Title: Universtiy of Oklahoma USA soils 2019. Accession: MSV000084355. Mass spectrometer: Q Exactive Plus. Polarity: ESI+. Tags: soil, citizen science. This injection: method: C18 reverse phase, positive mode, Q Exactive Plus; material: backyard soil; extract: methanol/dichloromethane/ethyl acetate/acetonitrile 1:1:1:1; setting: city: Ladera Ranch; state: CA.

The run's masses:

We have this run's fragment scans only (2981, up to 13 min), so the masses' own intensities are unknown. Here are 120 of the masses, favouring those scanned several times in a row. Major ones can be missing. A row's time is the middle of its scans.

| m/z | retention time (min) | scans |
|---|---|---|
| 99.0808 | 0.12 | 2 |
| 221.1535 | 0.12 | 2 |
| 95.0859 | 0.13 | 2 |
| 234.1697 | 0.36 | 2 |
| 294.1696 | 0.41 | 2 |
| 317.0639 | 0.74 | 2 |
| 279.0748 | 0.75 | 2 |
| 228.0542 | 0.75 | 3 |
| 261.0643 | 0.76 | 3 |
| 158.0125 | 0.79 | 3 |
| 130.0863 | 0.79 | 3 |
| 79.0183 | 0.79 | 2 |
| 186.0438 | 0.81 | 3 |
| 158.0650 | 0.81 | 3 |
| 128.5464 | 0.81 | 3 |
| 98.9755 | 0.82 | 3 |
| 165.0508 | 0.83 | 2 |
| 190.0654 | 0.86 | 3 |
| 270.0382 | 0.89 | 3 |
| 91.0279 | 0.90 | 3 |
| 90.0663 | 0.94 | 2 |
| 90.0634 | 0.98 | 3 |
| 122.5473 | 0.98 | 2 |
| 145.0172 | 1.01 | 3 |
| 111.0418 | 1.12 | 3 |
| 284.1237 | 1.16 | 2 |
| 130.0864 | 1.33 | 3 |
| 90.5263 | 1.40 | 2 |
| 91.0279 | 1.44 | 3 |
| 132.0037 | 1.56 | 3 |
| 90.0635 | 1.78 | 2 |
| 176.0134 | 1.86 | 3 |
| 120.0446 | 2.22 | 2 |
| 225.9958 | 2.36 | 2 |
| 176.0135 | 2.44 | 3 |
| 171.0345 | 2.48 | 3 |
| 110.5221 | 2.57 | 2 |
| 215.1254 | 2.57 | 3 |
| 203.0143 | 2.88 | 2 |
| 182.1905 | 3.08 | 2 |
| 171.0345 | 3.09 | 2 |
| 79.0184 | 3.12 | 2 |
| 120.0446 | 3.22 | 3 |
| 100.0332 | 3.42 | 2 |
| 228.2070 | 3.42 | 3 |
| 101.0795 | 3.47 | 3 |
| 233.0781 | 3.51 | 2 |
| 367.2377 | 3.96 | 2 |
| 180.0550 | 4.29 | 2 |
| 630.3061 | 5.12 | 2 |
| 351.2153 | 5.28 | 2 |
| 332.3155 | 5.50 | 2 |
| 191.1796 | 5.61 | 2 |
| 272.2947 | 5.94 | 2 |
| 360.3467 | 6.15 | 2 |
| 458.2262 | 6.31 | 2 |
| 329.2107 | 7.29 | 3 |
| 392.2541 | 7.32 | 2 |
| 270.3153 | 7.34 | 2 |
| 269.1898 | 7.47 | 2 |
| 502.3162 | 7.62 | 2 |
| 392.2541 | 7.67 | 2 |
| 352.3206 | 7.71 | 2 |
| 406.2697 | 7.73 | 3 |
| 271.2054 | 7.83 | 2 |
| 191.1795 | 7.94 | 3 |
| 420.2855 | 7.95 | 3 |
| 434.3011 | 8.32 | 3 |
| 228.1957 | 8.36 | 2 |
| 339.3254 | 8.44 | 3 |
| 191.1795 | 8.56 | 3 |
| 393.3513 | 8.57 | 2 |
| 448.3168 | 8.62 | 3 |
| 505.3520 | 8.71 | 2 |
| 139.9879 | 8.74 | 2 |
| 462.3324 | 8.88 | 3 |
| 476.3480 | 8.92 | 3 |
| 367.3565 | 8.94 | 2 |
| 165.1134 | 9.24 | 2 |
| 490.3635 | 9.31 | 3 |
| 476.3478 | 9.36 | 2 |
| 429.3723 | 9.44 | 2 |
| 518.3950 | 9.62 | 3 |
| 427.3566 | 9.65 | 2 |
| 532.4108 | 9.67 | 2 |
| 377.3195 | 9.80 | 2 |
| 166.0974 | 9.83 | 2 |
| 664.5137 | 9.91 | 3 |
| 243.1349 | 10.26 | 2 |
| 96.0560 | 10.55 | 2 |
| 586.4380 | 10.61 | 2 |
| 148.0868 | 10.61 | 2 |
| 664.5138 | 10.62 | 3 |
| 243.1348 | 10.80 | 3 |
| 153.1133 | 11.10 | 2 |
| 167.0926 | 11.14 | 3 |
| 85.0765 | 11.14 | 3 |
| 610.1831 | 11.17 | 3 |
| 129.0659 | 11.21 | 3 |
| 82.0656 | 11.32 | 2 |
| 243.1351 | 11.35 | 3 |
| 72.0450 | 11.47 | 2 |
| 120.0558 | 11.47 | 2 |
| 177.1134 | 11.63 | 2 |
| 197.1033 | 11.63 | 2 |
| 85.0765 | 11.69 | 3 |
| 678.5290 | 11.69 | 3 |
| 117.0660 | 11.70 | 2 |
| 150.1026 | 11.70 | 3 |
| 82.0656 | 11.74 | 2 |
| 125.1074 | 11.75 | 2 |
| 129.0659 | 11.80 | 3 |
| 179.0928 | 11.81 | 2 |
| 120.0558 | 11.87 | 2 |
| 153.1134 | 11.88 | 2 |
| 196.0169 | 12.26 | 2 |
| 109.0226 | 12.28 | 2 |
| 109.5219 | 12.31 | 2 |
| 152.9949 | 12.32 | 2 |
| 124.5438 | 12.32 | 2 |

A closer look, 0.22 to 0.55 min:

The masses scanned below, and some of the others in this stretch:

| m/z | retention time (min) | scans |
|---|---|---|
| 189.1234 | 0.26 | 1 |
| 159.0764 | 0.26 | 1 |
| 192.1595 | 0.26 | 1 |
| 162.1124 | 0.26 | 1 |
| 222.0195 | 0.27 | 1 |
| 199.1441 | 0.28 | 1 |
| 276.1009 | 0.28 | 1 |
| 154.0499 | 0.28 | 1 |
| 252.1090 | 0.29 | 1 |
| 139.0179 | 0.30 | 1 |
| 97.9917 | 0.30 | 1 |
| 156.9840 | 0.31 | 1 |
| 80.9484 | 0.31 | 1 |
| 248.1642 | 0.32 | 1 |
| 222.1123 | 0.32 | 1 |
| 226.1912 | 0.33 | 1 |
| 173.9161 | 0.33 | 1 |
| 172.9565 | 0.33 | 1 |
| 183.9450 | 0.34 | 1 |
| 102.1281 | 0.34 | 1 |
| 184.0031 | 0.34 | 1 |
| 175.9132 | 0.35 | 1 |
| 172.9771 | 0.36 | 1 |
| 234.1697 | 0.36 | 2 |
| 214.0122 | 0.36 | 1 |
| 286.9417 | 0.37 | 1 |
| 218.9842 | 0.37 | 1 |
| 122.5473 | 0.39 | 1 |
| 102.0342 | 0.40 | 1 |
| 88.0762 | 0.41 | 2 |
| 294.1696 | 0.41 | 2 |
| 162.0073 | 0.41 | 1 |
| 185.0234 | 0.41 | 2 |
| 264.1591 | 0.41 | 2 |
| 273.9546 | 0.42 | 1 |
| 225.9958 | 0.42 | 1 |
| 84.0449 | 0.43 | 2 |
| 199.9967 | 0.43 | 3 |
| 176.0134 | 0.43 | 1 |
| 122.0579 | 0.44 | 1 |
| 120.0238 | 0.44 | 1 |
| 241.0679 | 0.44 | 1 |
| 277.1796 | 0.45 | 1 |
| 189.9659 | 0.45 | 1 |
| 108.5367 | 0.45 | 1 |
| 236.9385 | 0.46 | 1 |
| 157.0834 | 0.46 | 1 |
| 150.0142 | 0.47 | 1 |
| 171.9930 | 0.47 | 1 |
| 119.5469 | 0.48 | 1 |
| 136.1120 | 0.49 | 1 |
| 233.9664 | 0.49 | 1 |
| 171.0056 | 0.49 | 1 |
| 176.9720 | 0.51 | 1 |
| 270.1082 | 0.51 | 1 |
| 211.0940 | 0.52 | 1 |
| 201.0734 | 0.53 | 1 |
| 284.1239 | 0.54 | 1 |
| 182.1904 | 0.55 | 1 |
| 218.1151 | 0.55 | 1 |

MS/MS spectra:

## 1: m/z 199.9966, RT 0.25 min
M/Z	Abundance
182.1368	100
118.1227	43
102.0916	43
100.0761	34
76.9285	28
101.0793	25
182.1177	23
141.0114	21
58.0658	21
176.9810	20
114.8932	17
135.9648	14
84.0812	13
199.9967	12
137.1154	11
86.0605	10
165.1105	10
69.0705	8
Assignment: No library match. No formula scored well.

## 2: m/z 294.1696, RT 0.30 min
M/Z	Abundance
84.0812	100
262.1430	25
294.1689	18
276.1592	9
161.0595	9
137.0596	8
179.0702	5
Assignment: Composition C16H24NO4+; not identified further. (p = 0.96).
Annotated peaks:
294.1689 precursor
276.1592 C16H22NO3+
262.1430 C15H20NO3+
179.0702 C10H11O3+
161.0595 C10H9O2+
137.0596 C8H9O2+
84.0812 C5H10N+

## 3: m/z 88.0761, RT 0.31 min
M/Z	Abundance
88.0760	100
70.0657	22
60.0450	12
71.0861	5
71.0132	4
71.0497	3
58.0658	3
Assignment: C4H10NO+; most likely C4H9NO as [M+H]+. No structure assigned. (p = 0.95).
Possible structures for C4H9NO [M+H]+ (probability):
2-(1-Aziridinyl)ethanol, OCCN1CC1: 0.09
pyrrolidin-3-ol, OC1CCNC1: 0.04
not listed: 0.87
Annotated peaks:
88.0760 precursor
71.0497 C4H7O+
70.0657 C4H8N+
60.0450 C2H6NO+
58.0658 C3H8N+

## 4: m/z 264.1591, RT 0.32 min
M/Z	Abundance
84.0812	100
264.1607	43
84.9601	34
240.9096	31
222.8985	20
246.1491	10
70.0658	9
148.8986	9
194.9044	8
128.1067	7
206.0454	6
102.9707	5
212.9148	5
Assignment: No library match. No formula scored well. Neutral losses: H2O to 246.1491. Low-mass fragments fit 84.0812 C5H10N+, 70.0658 C4H8N+.

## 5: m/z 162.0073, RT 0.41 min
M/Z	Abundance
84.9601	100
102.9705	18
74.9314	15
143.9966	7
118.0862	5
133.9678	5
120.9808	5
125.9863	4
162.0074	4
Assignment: Reads as inorganic or metal-containing ion. (p = 0.80)

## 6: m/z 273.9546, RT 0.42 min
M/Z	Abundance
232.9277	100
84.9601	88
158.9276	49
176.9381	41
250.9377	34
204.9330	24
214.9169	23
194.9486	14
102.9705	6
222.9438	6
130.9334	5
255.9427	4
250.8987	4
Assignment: Reads as inorganic or metal-containing ion. (p = 0.80)

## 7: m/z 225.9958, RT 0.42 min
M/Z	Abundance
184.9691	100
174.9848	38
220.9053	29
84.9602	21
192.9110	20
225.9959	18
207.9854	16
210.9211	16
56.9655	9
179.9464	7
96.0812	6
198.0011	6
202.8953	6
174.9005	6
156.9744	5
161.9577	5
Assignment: Reads as inorganic or metal-containing ion. (p = 0.80)

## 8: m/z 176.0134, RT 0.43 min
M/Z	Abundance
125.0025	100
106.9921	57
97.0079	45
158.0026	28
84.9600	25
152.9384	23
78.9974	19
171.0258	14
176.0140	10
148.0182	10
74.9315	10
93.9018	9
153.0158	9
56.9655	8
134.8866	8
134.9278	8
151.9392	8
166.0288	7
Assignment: Reads as calcium adduct ion (CaC6H6N3O+). (p = 0.71)

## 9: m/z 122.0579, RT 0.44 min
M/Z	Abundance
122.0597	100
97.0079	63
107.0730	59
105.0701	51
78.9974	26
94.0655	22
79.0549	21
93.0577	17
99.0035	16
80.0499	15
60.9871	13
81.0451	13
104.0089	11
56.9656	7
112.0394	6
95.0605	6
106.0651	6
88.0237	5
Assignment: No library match. No formula scored well. Low-mass fragments fit 81.0451 C4H5N2+, 80.0499 C5H6N+.

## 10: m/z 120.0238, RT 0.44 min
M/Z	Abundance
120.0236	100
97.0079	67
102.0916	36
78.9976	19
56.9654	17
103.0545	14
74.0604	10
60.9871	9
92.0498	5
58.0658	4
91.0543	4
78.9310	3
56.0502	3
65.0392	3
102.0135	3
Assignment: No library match. No formula scored well.

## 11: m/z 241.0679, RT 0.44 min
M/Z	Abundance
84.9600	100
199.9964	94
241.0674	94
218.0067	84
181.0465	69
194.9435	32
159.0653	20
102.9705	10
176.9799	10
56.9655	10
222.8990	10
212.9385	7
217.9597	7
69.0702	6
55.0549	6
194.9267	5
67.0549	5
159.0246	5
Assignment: Composition C9H14NaO6+; not identified further. Some main peaks are unassigned, so the spectrum may be mixed.

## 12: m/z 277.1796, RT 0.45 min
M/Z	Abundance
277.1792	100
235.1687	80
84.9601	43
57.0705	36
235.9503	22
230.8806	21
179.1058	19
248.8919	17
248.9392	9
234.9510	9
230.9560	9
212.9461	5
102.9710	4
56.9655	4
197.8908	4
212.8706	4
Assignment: Best ion formula, uncertain: C17H25O3+. A better scan would help confirm this.

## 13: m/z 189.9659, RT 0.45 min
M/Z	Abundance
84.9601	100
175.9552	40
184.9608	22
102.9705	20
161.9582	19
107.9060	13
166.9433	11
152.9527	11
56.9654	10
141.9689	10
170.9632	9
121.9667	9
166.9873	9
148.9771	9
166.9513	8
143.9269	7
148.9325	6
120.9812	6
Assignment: Reads as inorganic or metal-containing ion. (p = 0.80)

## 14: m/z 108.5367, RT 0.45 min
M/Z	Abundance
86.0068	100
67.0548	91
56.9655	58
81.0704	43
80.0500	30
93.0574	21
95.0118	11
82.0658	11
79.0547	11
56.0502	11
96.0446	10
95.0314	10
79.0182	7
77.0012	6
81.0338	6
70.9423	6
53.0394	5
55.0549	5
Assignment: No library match. No formula scored well.

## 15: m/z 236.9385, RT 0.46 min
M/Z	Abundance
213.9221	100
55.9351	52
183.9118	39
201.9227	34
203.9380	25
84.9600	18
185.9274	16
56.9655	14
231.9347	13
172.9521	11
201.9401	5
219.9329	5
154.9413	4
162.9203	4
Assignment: Reads as inorganic or metal-containing ion. (p = 0.80)

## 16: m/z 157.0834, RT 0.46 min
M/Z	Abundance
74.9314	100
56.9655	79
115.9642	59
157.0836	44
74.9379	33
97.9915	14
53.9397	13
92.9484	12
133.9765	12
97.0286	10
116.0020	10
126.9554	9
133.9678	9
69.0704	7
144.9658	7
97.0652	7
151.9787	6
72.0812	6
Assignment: Best ion formula, uncertain: C6H14NaO3+. This ion alone may not settle the call. Some main peaks are unassigned, so the spectrum may be mixed.

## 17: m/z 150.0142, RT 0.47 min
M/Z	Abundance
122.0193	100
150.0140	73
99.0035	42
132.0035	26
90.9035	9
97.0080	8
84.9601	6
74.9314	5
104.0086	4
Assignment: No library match. No formula scored well. Neutral losses: H2O to 132.0035, CO to 122.0193.

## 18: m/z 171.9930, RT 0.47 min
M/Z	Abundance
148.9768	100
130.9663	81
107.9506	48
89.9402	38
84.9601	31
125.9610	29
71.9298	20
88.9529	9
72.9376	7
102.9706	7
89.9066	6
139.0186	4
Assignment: Reads as inorganic or metal-containing ion. (p = 0.80)

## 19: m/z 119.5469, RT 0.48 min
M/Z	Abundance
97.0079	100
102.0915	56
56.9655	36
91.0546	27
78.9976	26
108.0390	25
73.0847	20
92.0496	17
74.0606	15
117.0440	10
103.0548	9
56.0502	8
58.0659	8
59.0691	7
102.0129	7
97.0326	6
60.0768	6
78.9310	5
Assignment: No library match. No formula scored well.

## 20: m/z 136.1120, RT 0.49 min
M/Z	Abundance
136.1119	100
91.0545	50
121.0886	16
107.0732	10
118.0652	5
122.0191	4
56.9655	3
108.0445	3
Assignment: Composition C9H14N+; not identified further. (p = 1.00).
Annotated peaks:
136.1119 precursor
121.0886 C8H11N+•
107.0732 C7H9N+•
91.0545 C7H7+

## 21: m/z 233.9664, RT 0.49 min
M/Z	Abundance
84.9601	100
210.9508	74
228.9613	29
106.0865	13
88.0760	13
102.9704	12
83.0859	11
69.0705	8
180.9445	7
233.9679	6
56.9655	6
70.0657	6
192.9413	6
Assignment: Reads as inorganic or metal-containing ion. (p = 0.80)

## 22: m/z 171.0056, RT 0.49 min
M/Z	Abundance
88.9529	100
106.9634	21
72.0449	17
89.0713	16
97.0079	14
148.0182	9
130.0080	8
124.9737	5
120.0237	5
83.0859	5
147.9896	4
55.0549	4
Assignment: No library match. No formula scored well.

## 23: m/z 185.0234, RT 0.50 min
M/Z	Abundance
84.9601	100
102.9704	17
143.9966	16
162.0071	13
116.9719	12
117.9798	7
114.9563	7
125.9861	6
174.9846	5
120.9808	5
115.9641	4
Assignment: Reads as calcium adduct ion (CaC5H9N2O3+). (p = 0.93)

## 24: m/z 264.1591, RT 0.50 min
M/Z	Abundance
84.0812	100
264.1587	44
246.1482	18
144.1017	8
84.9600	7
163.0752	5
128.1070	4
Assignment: Composition C15H22NO3+; not identified further. (p = 0.99).
Annotated peaks:
264.1587 precursor
246.1482 C15H20NO2+
163.0752 C10H11O2+
144.1017 C7H14NO2+
128.1070 C7H14NO+
84.0812 C5H10N+

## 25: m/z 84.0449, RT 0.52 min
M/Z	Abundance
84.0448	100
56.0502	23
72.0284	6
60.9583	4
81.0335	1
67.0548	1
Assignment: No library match. No formula scored well. Neutral losses: CO to 56.0502. Low-mass fragments fit 56.0502 C3H6N+.

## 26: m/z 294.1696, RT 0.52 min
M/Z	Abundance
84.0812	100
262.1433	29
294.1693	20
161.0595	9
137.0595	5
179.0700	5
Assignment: Composition C16H24NO4+; not identified further. (p = 0.96).
Annotated peaks:
294.1693 precursor
262.1433 C15H20NO3+
179.0700 C10H11O3+
161.0595 C10H9O2+
137.0595 C8H9O2+
84.0812 C5H10N+

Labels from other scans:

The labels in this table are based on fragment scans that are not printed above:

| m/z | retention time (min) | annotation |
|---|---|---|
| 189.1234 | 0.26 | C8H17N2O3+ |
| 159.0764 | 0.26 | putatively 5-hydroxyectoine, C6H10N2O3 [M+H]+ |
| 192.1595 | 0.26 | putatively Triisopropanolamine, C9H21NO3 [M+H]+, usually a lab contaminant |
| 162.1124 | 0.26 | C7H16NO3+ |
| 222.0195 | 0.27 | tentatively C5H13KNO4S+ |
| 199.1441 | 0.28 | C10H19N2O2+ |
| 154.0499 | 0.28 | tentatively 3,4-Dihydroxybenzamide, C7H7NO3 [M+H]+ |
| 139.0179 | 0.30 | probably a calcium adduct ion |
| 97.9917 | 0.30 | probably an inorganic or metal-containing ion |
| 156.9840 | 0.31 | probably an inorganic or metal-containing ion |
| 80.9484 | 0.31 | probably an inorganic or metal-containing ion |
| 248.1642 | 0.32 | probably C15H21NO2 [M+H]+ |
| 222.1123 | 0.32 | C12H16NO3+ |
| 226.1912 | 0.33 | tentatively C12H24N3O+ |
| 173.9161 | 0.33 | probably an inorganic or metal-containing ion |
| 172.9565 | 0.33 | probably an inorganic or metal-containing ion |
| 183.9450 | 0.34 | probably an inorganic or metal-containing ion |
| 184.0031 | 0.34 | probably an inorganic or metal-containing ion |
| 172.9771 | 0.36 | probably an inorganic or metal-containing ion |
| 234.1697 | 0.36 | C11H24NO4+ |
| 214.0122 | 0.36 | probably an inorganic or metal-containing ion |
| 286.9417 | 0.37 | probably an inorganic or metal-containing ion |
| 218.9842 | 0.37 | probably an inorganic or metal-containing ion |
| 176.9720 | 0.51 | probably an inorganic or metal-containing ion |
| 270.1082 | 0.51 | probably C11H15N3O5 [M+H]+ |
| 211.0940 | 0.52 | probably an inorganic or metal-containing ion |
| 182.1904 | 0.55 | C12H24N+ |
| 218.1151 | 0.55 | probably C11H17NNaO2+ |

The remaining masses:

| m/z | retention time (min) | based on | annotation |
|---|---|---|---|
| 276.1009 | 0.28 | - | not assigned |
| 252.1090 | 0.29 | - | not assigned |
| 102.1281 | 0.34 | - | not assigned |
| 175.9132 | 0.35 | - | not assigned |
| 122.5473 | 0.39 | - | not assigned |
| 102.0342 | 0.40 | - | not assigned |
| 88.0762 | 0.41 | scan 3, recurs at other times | probably C4H9NO [M+H]+ (perhaps background, or a peak's tail) |
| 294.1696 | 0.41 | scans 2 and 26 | C16H24NO4+ |
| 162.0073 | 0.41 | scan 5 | probably an inorganic or metal-containing ion |
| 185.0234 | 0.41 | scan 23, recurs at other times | probably a calcium adduct ion (perhaps background, or a peak's tail) |
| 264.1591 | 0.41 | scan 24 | C15H22NO3+ |
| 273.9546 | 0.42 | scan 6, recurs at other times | probably an inorganic or metal-containing ion (perhaps background, or a peak's tail) |
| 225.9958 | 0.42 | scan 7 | probably an inorganic or metal-containing ion |
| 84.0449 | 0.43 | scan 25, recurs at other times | not assigned (perhaps background, or a peak's tail) |
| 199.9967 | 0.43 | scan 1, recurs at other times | not assigned (perhaps background, or a peak's tail) |
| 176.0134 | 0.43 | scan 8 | probably a calcium adduct ion |
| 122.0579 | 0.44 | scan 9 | not assigned |
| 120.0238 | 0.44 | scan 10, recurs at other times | not assigned (perhaps background, or a peak's tail) |
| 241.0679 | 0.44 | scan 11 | probably C9H14NaO6+ (the spectrum may be mixed) |
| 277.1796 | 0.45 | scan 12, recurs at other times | tentatively C17H25O3+ (perhaps background, or a peak's tail) |
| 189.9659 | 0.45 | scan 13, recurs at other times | probably an inorganic or metal-containing ion (perhaps background, or a peak's tail) |
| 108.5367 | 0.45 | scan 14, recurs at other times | not assigned (perhaps background, or a peak's tail) |
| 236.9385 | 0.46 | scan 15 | probably an inorganic or metal-containing ion |
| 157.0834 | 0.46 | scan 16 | tentatively C6H14NaO3+ (the spectrum may be mixed) |
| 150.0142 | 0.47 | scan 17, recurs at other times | not assigned (perhaps background, or a peak's tail) |
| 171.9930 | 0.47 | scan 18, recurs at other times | probably an inorganic or metal-containing ion (perhaps background, or a peak's tail) |
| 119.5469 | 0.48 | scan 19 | not assigned |
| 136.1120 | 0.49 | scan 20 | C9H14N+ |
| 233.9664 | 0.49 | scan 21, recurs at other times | probably an inorganic or metal-containing ion (perhaps background, or a peak's tail) |
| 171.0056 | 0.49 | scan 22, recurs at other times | not assigned (perhaps background, or a peak's tail) |
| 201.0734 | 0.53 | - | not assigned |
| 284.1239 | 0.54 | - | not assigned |